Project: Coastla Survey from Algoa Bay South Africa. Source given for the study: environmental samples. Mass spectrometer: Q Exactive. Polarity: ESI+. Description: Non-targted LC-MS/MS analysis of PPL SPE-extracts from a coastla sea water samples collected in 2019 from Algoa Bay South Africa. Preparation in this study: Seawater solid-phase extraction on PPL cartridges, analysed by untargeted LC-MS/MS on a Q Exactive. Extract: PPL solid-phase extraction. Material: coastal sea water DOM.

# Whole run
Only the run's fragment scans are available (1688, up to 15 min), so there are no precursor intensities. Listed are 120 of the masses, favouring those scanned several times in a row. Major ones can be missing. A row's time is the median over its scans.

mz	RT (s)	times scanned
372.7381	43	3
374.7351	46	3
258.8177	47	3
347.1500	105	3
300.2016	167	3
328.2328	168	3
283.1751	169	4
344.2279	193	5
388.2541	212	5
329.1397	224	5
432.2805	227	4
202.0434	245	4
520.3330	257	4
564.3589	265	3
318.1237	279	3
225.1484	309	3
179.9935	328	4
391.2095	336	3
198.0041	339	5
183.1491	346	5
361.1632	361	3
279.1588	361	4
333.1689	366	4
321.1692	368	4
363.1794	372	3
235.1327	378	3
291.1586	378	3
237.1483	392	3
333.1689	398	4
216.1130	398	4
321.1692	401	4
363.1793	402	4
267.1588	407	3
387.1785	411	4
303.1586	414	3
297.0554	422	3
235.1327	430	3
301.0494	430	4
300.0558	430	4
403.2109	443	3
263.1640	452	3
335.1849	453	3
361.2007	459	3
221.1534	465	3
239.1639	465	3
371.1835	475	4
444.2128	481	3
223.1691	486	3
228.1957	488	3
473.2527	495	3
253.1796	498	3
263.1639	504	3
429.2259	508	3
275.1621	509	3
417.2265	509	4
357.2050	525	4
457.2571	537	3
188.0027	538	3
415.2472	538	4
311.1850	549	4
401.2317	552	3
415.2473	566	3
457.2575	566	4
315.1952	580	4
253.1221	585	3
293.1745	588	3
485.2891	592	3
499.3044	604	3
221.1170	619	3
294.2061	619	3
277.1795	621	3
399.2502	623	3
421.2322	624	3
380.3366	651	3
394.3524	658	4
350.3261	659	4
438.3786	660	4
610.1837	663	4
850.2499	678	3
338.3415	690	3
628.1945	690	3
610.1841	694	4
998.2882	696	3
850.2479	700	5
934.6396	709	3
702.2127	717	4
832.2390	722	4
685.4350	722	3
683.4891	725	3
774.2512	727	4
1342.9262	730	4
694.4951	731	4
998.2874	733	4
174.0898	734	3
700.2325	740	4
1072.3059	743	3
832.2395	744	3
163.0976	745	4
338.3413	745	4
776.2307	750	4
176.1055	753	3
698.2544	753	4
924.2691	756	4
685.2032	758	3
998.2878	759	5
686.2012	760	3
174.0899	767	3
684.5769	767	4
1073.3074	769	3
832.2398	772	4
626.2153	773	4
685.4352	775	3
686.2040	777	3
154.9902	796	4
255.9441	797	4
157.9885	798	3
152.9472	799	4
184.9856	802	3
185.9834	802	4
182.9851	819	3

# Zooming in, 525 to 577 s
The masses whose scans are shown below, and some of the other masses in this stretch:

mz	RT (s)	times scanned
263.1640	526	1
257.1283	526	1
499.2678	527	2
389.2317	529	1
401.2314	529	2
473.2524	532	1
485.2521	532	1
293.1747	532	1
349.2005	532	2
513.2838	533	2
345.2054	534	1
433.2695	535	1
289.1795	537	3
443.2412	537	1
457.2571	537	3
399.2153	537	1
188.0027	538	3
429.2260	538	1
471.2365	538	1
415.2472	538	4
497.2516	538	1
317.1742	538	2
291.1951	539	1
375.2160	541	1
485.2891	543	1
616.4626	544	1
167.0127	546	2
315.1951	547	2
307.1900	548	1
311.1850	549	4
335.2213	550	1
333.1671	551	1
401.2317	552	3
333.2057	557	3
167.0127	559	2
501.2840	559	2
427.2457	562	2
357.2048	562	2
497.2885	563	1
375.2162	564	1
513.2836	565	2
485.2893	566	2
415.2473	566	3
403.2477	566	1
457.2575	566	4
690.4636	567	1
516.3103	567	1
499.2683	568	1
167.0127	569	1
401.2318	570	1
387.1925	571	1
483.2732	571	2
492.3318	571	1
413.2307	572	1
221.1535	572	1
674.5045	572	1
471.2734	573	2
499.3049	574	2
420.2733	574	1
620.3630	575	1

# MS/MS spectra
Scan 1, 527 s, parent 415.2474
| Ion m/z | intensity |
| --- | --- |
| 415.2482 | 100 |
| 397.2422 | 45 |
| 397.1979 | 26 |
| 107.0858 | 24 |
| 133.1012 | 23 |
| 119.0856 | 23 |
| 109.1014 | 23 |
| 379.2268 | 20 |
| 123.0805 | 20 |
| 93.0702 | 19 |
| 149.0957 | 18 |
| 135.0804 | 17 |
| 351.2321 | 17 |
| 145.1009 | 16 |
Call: The ion is C25H35O5+.
Fragment ions: 415.2482 C25H35O5+ (precursor); 379.2268 C25H31O3+ (loss of 2 H2O); 351.2321 C24H31O2+ (loss of CH2O2 + H2O); 149.0957 C10H13O+; 123.0805 C8H11O+; 119.0856 C9H11+; 109.1014 C8H13+; 107.0858 C8H11+; 93.0702 C7H9+

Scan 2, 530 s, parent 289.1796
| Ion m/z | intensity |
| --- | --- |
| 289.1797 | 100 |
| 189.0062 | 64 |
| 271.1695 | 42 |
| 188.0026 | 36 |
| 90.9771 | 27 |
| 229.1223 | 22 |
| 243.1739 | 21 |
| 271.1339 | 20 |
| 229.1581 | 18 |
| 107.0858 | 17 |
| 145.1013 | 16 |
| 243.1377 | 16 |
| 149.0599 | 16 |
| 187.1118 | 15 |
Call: The ion is C18H25O3+.
Fragment ions: 289.1797 C18H25O3+ (precursor); 271.1695 C18H23O2+ (loss of H2O); 243.1377 C16H19O2+ (loss of C2H6O); 229.1223 C15H17O2+ (loss of C3H8O); 187.1118 C13H15O+ (loss of C5H10O2); 149.0599 C9H9O2+ (loss of C9H16O); 107.0858 C8H11+ (loss of C10H14O3)

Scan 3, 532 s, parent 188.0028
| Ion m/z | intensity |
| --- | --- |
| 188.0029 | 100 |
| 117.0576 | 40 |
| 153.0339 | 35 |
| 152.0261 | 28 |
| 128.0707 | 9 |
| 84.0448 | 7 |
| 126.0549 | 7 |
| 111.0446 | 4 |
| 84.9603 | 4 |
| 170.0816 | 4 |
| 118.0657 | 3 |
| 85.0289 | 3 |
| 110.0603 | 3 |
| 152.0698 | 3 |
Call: The ion is C8H8Cl2N+.

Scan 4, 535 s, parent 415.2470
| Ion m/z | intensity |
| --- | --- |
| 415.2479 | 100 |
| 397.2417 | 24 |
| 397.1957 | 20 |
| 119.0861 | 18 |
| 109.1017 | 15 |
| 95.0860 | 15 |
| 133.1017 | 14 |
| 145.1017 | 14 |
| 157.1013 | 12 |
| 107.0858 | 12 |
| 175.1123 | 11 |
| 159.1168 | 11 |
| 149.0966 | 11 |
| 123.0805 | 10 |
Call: The ion is C25H35O5+.
Fragment ions: 415.2479 C25H35O5+ (precursor); 175.1123 C12H15O+; 159.1168 C12H15+; 157.1013 C12H13+; 149.0966 C10H13O+; 123.0805 C8H11O+; 119.0861 C9H11+; 109.1017 C8H13+; 107.0858 C8H11+; 95.0860 C7H11+

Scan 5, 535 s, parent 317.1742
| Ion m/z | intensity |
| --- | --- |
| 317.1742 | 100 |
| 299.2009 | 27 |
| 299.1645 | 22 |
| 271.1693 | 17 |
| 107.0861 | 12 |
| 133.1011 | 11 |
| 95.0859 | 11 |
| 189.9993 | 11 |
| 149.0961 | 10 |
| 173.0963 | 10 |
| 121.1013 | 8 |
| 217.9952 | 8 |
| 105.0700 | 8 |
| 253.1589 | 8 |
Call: The ion is C19H25O4+.
Fragment ions: 317.1742 C19H25O4+ (precursor); 299.1645 C19H23O3+ (loss of H2O); 271.1693 C18H23O2+ (loss of CH2O2); 253.1589 C18H21O+ (loss of CH2O2 + H2O); 173.0963 C12H13O+ (loss of C7H12O3); 149.0961 C10H13O+ (loss of C9H12O3); 121.1013 C9H13+ (loss of C10H12O4); 107.0861 C8H11+; 105.0700 C8H9+; 95.0859 C7H11+

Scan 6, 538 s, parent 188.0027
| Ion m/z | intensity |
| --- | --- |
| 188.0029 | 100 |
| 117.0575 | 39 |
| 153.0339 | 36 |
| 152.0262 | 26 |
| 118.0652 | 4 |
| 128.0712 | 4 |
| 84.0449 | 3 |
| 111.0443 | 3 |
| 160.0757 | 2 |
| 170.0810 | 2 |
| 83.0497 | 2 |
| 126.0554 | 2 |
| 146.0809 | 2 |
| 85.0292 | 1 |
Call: The ion is C8H8Cl2N+.
Fragment ions: 188.0029 C8H8Cl2N+ (precursor); 153.0339 C8H8ClN+•; 152.0262 C8H7ClN+ (loss of HCl); 118.0652 C8H8N+ (loss of Cl2)

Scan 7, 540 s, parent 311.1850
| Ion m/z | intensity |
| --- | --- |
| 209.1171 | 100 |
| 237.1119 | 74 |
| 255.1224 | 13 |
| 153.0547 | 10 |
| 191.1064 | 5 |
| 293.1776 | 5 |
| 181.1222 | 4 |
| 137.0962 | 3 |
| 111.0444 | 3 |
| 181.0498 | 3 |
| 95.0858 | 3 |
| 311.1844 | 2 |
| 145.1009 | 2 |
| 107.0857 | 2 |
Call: Ion C17H27O5+, likely [M+H]+ of C17H26O5; structure open.
Fragment ions: 311.1844 C17H27O5+ (precursor); 255.1224 C13H19O5+ (loss of C4H8); 237.1119 C13H17O4+ (loss of C4H10O); 209.1171 C12H17O3+ (loss of C5H10O2); 191.1064 C12H15O2+ (loss of C5H12O3); 181.1222 C11H17O2+ (loss of C6H10O3); 153.0547 C8H9O3+ (loss of C9H18O2)

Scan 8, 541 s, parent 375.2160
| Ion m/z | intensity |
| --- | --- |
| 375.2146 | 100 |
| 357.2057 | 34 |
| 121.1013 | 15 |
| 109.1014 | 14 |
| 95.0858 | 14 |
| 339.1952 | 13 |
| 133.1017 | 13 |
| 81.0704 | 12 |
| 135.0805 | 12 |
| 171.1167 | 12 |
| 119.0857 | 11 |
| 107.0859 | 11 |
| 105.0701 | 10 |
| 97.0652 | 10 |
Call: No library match. No formula scored well. Losses from the precursor: H2O to 357.2057, 2 H2O to 339.1952. Fragments with one fitting formula: 171.1167 C13H15+, 121.1013 C9H13+, 119.0857 C9H11+, 109.1014 C8H13+, 107.0859 C8H11+, 105.0701 C8H9+, 97.0652 C6H9O+, 95.0858 C7H11+, 81.0704 C6H9+.

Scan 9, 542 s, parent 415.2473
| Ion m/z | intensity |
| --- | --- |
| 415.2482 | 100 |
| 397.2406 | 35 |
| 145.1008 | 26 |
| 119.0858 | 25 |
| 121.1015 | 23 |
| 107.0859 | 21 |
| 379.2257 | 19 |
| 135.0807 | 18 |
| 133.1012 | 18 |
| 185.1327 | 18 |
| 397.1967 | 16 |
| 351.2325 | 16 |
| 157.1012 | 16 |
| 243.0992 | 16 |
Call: The ion is C25H35O5+. This scan alone may not settle the call.
Fragment ions: 415.2482 C25H35O5+ (precursor); 351.2325 C24H31O2+ (loss of CH2O2 + H2O); 185.1327 C14H17+; 157.1012 C12H13+; 121.1015 C9H13+; 119.0858 C9H11+; 107.0859 C8H11+

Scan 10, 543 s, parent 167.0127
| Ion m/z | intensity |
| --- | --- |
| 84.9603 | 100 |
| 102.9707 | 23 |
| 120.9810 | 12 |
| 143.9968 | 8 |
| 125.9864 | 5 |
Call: Likely inorganic or metal-containing ion.

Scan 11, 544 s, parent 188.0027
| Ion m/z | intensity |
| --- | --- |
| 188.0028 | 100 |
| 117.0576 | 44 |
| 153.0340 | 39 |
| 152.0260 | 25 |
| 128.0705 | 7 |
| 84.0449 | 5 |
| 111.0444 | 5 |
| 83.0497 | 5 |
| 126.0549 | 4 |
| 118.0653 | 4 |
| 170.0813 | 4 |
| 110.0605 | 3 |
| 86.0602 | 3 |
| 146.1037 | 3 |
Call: The ion is C8H8Cl2N+.

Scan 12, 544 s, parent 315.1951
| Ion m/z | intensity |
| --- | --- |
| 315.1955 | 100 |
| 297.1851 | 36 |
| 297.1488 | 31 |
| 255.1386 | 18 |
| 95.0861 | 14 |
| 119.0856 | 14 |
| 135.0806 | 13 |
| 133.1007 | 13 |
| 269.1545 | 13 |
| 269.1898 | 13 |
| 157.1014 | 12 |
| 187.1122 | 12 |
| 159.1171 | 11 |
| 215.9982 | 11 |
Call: The ion is C20H27O3+.
Fragment ions: 315.1955 C20H27O3+ (precursor); 297.1851 C20H25O2+ (loss of H2O); 269.1898 C19H25O+ (loss of CH2O2); 269.1545 C18H21O2+ (loss of C2H6O); 255.1386 C17H19O2+ (loss of C3H8O); 187.1122 C13H15O+ (loss of C7H12O2); 159.1171 C12H15+ (loss of C8H12O3); 157.1014 C12H13+ (loss of C8H14O3); 119.0856 C9H11+ (loss of C11H16O3); 95.0861 C7H11+

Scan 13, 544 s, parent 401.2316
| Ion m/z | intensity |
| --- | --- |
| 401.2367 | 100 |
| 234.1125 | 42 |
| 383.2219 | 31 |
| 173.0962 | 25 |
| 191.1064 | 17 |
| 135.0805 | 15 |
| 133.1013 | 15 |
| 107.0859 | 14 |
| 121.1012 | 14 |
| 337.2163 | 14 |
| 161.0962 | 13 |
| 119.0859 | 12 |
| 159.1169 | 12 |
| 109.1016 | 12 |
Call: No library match. No formula scored well. Losses from the precursor: H2O to 383.2219, CH2O2 + H2O to 337.2163. Fragments with one fitting formula: 159.1169 C12H15+, 121.1012 C9H13+, 119.0859 C9H11+, 109.1016 C8H13+, 107.0859 C8H11+.

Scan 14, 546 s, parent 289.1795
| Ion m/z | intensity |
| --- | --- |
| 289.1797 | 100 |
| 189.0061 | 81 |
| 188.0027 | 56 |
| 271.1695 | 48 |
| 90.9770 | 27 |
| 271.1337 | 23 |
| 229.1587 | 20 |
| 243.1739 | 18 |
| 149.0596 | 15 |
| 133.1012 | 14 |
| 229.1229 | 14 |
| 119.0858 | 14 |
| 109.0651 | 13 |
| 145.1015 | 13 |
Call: The ion is C18H25O3+.
Fragment ions: 289.1797 C18H25O3+ (precursor); 271.1695 C18H23O2+ (loss of H2O); 229.1587 C16H21O+ (loss of C2H4O2); 229.1229 C15H17O2+ (loss of C3H8O); 149.0596 C9H9O2+ (loss of C9H16O); 119.0858 C9H11+ (loss of C9H14O3); 109.0651 C7H9O+ (loss of C11H16O2)

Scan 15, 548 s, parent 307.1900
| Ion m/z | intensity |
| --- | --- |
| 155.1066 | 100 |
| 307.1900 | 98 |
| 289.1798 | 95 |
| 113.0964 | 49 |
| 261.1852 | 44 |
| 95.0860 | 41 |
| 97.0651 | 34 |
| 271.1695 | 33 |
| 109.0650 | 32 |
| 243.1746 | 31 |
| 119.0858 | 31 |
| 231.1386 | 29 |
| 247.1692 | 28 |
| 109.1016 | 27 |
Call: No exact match. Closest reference: Dihydroartemisinin, CC1CCC2C(C)C(O)OC3OC4(C)CCC1C32OO4 ([M+H-2H2O]+ 249.1485), shifted by +58.0419 (+C3H6O). 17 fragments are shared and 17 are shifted. That gives C18H27O4+. The scaffold is a hypothesis.
Fragment ions: 307.1900 C18H27O4+ (precursor); 289.1798 C18H25O3+ (loss of H2O); 271.1695 C18H23O2+ (loss of 2 H2O); 261.1852 C17H25O2+ (loss of CH2O2); 247.1692 C16H23O2+ (loss of C2H4O2); 243.1746 C17H23O+ (loss of CH2O2 + H2O); 231.1386 C15H19O2+ (loss of C3H8O2); 155.1066 C9H15O2+ (loss of C9H12O2); 119.0858 C9H11+ (loss of C9H16O4); 113.0964 C7H13O+ (loss of C11H14O3); 109.0650 C7H9O+ (loss of C11H18O3); 97.0651 C6H9O+; 95.0860 C7H11+

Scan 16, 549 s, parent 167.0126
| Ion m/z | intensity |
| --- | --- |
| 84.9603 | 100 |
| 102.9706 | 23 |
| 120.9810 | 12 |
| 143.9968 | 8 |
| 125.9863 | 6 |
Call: Likely inorganic or metal-containing ion.

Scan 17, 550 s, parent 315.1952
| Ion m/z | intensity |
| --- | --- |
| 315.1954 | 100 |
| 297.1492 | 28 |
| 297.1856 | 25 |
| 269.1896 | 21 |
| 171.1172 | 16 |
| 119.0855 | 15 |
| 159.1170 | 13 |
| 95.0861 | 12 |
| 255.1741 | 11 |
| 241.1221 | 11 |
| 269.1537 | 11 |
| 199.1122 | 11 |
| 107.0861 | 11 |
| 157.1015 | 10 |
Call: The ion is C20H27O3+.
Fragment ions: 315.1954 C20H27O3+ (precursor); 297.1856 C20H25O2+ (loss of H2O); 269.1537 C18H21O2+ (loss of C2H6O); 255.1741 C18H23O+ (loss of C2H4O2); 241.1221 C16H17O2+ (loss of C4H10O); 199.1122 C14H15O+ (loss of C6H12O2); 171.1172 C13H15+ (loss of C7H12O3); 159.1170 C12H15+ (loss of C8H12O3); 157.1015 C12H13+ (loss of C8H14O3); 119.0855 C9H11+ (loss of C11H16O3); 107.0861 C8H11+; 95.0861 C7H11+

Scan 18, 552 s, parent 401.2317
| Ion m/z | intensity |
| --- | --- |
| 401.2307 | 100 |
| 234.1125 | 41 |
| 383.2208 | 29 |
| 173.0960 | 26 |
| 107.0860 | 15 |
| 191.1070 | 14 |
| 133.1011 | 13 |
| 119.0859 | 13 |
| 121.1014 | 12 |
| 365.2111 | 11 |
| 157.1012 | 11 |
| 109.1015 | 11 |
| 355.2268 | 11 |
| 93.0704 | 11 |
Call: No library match. No formula scored well. Losses from the precursor: 2 H2O to 365.2111, CH2O2 to 355.2268. Fragments with one fitting formula: 157.1012 C12H13+, 121.1014 C9H13+, 119.0859 C9H11+, 109.1015 C8H13+, 107.0860 C8H11+, 93.0704 C7H9+.

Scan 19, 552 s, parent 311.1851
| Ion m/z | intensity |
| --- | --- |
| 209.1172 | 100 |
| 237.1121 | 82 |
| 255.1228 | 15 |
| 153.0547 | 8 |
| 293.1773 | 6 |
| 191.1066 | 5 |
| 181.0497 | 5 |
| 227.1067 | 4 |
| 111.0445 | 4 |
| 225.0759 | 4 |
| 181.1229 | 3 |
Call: Ion C17H27O5+, likely [M+H]+ of C17H26O5; structure open.
Fragment ions: 255.1228 C13H19O5+ (loss of C4H8); 237.1121 C13H17O4+ (loss of C4H10O); 227.1067 C15H15O2+; 209.1172 C12H17O3+ (loss of C5H10O2); 191.1066 C12H15O2+ (loss of C5H12O3); 181.0497 C9H9O4+ (loss of C8H18O); 153.0547 C8H9O3+ (loss of C9H18O2)

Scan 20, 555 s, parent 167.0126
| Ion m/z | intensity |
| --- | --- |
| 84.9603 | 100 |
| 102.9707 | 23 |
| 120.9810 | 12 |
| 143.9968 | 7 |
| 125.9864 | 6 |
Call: Likely inorganic or metal-containing ion.

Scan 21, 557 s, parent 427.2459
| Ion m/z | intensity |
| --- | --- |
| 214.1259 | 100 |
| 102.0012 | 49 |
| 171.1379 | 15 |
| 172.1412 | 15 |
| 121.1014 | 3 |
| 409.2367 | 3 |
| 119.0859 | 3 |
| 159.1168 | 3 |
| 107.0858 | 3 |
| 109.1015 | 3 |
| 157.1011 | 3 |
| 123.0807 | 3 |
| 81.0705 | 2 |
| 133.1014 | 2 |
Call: Best ion formula, uncertain: C24H36NaO5+. The call may need more than this one scan. Much of the strong signal is not assigned to this ion.

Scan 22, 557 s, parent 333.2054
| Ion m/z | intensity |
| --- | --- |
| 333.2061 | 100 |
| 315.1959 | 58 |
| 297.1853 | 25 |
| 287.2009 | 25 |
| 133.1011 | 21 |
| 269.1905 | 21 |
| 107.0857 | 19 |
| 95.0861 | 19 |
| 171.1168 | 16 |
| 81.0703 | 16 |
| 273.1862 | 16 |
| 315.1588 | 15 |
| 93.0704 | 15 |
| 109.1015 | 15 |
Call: Ion C20H29O4+, likely [M+H]+ of C20H28O4; structure open.
Fragment ions: 333.2061 C20H29O4+ (precursor); 315.1959 C20H27O3+ (loss of H2O); 297.1853 C20H25O2+ (loss of 2 H2O); 287.2009 C19H27O2+ (loss of CH2O2); 273.1862 C18H25O2+ (loss of C2H4O2); 269.1905 C19H25O+ (loss of CH2O2 + H2O); 171.1168 C13H15+ (loss of C7H14O4); 109.1015 C8H13+; 107.0857 C8H11+; 95.0861 C7H11+; 93.0704 C7H9+; 81.0703 C6H9+

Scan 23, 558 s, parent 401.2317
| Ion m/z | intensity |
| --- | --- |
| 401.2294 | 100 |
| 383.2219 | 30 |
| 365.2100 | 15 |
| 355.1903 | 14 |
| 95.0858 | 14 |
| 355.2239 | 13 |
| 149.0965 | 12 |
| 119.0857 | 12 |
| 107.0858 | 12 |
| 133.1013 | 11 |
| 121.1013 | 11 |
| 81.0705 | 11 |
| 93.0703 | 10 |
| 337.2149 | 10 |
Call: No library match. No formula scored well. Losses from the precursor: H2O to 383.2219, C2H6O to 355.1903. Fragments with one fitting formula: 149.0965 C10H13O+, 121.1013 C9H13+, 119.0857 C9H11+, 107.0858 C8H11+, 95.0858 C7H11+, 93.0703 C7H9+, 81.0705 C6H9+.

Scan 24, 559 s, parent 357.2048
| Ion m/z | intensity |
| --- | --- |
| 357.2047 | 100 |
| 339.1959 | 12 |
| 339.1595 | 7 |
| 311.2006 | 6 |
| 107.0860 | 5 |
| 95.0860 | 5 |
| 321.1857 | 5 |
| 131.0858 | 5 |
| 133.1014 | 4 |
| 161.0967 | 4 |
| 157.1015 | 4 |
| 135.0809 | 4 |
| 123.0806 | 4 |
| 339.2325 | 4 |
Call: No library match. No formula scored well. Losses from the precursor: H2O to 339.1959, 2 H2O to 321.1857, CH2O2 to 311.2006. Fragments with one fitting formula: 157.1015 C12H13+, 131.0858 C10H11+, 123.0806 C8H11O+, 107.0860 C8H11+, 95.0860 C7H11+.

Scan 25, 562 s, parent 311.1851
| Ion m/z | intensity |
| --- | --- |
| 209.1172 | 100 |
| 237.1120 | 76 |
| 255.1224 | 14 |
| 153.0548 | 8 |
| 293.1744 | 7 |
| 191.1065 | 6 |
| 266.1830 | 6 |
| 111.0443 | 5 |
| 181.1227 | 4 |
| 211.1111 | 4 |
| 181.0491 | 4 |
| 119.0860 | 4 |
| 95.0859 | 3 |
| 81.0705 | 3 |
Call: Ion C17H27O5+, likely [M+H]+ of C17H26O5; structure open.
Fragment ions: 237.1120 C13H17O4+ (loss of C4H10O); 209.1172 C12H17O3+ (loss of C5H10O2); 191.1065 C12H15O2+ (loss of C5H12O3); 181.1227 C11H17O2+ (loss of C6H10O3); 153.0548 C8H9O3+ (loss of C9H18O2); 111.0443 C6H7O2+

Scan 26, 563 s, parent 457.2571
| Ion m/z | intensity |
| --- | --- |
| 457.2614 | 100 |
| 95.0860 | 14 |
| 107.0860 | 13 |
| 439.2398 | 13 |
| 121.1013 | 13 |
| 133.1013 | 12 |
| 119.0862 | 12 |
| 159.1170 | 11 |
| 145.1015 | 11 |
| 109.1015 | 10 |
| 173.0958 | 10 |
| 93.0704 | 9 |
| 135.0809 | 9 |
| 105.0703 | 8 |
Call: The ion is C27H37O6+.
Fragment ions: 457.2614 C27H37O6+ (precursor); 173.0958 C12H13O+; 159.1170 C12H15+; 121.1013 C9H13+; 119.0862 C9H11+; 109.1015 C8H13+; 107.0860 C8H11+; 105.0703 C8H9+; 95.0860 C7H11+; 93.0704 C7H9+

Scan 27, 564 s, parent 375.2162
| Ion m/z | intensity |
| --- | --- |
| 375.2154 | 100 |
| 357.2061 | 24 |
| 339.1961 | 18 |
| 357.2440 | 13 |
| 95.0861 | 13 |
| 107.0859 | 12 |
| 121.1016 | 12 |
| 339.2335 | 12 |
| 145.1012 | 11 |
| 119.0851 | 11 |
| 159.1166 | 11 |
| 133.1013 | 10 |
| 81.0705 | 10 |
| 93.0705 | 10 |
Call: The ion is C22H31O5+.
Fragment ions: 375.2154 C22H31O5+ (precursor); 357.2061 C22H29O4+ (loss of H2O); 339.1961 C22H27O3+ (loss of 2 H2O); 159.1166 C12H15+; 121.1016 C9H13+; 119.0851 C9H11+; 107.0859 C8H11+; 95.0861 C7H11+; 93.0705 C7H9+; 81.0705 C6H9+

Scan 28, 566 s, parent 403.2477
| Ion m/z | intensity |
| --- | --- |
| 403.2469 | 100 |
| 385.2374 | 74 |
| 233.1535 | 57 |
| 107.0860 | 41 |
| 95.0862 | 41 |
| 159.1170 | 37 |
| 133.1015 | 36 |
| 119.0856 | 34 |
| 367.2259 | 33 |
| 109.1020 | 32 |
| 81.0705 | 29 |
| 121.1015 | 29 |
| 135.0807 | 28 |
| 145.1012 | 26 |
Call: The ion is C24H35O5+.
Fragment ions: 403.2469 C24H35O5+ (precursor); 385.2374 C24H33O4+ (loss of H2O); 233.1535 C15H21O2+ (loss of C9H14O3); 159.1170 C12H15+; 121.1015 C9H13+; 119.0856 C9H11+; 109.1020 C8H13+; 107.0860 C8H11+; 95.0862 C7H11+; 81.0705 C6H9+

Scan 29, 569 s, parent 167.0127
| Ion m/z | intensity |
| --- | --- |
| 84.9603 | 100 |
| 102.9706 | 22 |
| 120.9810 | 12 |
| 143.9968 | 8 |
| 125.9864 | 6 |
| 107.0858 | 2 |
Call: Likely inorganic or metal-containing ion.

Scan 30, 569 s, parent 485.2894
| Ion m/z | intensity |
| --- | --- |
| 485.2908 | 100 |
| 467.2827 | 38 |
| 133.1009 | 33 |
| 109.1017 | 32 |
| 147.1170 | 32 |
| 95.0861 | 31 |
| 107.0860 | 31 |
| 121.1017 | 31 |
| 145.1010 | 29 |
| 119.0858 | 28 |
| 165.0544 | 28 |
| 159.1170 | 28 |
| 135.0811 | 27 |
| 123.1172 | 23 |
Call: The ion is C29H41O6+.
Fragment ions: 485.2908 C29H41O6+ (precursor); 165.0544 C9H9O3+; 159.1170 C12H15+; 147.1170 C11H15+; 123.1172 C9H15+; 121.1017 C9H13+; 119.0858 C9H11+; 109.1017 C8H13+; 107.0860 C8H11+; 95.0861 C7H11+

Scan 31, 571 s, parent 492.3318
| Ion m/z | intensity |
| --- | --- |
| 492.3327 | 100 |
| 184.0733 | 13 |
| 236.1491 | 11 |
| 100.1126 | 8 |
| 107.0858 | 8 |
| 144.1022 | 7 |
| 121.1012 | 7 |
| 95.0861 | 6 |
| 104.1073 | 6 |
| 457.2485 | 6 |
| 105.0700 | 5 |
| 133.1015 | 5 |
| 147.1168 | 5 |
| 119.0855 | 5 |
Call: Lipid: LDGTS 18:5 (C28H45NO6, [M+H]+). Double-bond position and branching are not determined.
Fragment ions: 492.3327 C28H46NO6+ (precursor); 236.1491 C10H22NO5+; 147.1168 C11H15+; 144.1022 C7H14NO2+; 121.1012 C9H13+; 119.0855 C9H11+; 107.0858 C8H11+; 105.0700 C8H9+; 100.1126 C6H14N+; 95.0861 C7H11+

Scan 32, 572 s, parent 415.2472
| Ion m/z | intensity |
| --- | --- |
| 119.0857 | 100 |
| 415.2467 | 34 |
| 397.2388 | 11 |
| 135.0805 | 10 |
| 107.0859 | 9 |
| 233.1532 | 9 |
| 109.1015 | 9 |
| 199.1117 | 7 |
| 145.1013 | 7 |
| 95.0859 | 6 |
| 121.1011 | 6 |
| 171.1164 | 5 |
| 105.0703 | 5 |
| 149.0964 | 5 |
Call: The ion is C25H35O5+.
Fragment ions: 415.2467 C25H35O5+ (precursor); 397.2388 C25H33O4+ (loss of H2O); 199.1117 C14H15O+; 171.1164 C13H15+; 149.0964 C10H13O+; 121.1011 C9H13+; 119.0857 C9H11+; 109.1015 C8H13+; 107.0859 C8H11+; 105.0703 C8H9+; 95.0859 C7H11+

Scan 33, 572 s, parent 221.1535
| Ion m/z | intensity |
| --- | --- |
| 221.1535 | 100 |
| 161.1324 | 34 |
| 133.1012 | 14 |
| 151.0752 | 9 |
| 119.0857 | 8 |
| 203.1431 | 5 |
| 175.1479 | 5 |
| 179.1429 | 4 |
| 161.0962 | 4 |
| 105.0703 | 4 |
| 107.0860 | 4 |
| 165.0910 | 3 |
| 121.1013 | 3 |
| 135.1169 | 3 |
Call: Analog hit: Walleminone | C=C1CC(O)C(O)C(C)C(=O)CC2C1CC2(C)C | [M+H-H2O]+ | delta -14.0157 | -CH2. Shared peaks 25, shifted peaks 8. Ion formula C14H21O2+. The scaffold is a hypothesis.
Fragment ions: 221.1535 C14H21O2+ (precursor); 203.1431 C14H19O+ (loss of H2O); 175.1479 C13H19+ (loss of CH2O2); 165.0910 C10H13O2+ (loss of C4H8); 161.1324 C12H17+ (loss of C2H4O2); 161.0962 C11H13O+ (loss of C3H8O); 151.0752 C9H11O2+ (loss of C5H10); 135.1169 C10H15+ (loss of C4H6O2); 121.1013 C9H13+ (loss of C5H8O2); 119.0857 C9H11+ (loss of C5H10O2); 107.0860 C8H11+ (loss of C6H10O2); 105.0703 C8H9+ (loss of C6H12O2)

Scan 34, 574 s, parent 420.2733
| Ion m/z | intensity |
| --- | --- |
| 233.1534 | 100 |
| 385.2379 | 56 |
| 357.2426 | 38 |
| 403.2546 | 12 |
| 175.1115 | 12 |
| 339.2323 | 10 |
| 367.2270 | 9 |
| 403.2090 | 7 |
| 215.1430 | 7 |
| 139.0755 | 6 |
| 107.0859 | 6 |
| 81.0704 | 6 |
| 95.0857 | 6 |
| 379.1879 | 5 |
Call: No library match. Candidate ion formulas, none certain: C24H38NO5+ 0.74. If C24H38NO5+: assigned ions: 385.2379 C24H33O4+, 367.2270 C24H31O3+, 357.2426 C23H33O3+, 339.2323 C23H31O2+, 233.1534 C15H21O2+, 215.1430 C15H19O+, 175.1115 C12H15O+, 139.0755 C8H11O2+, 107.0859 C8H11+, 95.0857 C7H11+, 81.0704 C6H9+. Losses from the precursor: H2O + NH3 to 385.2379.

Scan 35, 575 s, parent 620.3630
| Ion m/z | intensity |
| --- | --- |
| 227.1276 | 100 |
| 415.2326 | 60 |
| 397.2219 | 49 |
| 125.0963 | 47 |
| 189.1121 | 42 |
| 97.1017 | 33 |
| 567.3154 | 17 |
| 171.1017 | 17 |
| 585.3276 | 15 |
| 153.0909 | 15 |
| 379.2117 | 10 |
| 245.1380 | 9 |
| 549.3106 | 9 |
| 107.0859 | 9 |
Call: Best ion formula, uncertain: C30H54NO12+.
Fragment ions: 585.3276 C30H49O11+ (loss of H2O + NH3); 415.2326 C21H35O8+; 397.2219 C21H33O7+; 227.1276 C12H19O4+; 189.1121 C9H17O4+; 171.1017 C9H15O3+; 153.0909 C9H13O2+; 125.0963 C8H13O+; 107.0859 C8H11+; 97.1017 C7H13+

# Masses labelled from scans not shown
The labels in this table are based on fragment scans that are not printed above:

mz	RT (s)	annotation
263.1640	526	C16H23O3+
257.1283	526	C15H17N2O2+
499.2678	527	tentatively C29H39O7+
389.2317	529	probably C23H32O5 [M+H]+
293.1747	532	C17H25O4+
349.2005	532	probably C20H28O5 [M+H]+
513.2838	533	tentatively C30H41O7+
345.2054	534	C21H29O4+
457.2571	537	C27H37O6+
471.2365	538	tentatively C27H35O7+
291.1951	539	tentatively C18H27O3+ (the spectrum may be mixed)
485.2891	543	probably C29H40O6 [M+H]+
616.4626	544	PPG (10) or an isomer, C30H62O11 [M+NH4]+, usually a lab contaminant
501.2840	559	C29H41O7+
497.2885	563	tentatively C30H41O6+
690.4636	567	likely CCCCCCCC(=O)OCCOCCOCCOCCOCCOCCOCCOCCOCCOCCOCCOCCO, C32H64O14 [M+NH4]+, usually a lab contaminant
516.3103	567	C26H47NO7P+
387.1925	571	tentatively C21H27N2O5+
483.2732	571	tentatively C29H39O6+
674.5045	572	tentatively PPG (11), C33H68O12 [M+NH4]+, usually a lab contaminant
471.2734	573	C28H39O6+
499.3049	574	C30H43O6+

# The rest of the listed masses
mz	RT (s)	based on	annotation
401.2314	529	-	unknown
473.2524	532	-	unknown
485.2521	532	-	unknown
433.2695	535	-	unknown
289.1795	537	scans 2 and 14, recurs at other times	C18H25O3+ (perhaps background, or a peak's tail)
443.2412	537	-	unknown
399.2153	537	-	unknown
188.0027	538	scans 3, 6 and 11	probably C8H8Cl2N+
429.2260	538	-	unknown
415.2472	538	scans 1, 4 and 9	C25H35O5+
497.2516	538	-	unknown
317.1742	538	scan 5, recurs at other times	C19H25O4+ (perhaps background, or a peak's tail)
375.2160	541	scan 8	unknown
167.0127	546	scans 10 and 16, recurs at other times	probably an inorganic or metal-containing ion (perhaps background, or a peak's tail)
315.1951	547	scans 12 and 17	C20H27O3+
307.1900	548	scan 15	C18H27O4+
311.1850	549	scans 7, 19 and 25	probably C17H26O5 [M+H]+
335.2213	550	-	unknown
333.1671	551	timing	probably [M+Na]+ of the molecule that gives 311.1850 (C17H26O5)
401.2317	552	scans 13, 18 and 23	unknown
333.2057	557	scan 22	probably C20H28O4 [M+H]+
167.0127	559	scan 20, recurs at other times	probably an inorganic or metal-containing ion (perhaps background, or a peak's tail)
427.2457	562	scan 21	tentatively C24H36NaO5+ (the spectrum may be mixed)
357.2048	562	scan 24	unknown
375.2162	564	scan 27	C22H31O5+
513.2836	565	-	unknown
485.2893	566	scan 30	C29H41O6+
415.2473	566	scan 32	C25H35O5+
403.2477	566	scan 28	C24H35O5+
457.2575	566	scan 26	C27H37O6+
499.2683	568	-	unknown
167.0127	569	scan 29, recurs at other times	probably an inorganic or metal-containing ion (perhaps background, or a peak's tail)
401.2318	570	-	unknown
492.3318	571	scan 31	LDGTS 18:5, C28H45NO6 [M+H]+
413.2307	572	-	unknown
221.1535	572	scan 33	C14H21O2+
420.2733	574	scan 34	unknown
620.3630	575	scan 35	tentatively C30H54NO12+

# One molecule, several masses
- At 549 s, 2 masses probably come from one molecule, C17H26O5: 311.1850 [M+H]+ and 333.1671 [M+Na]+.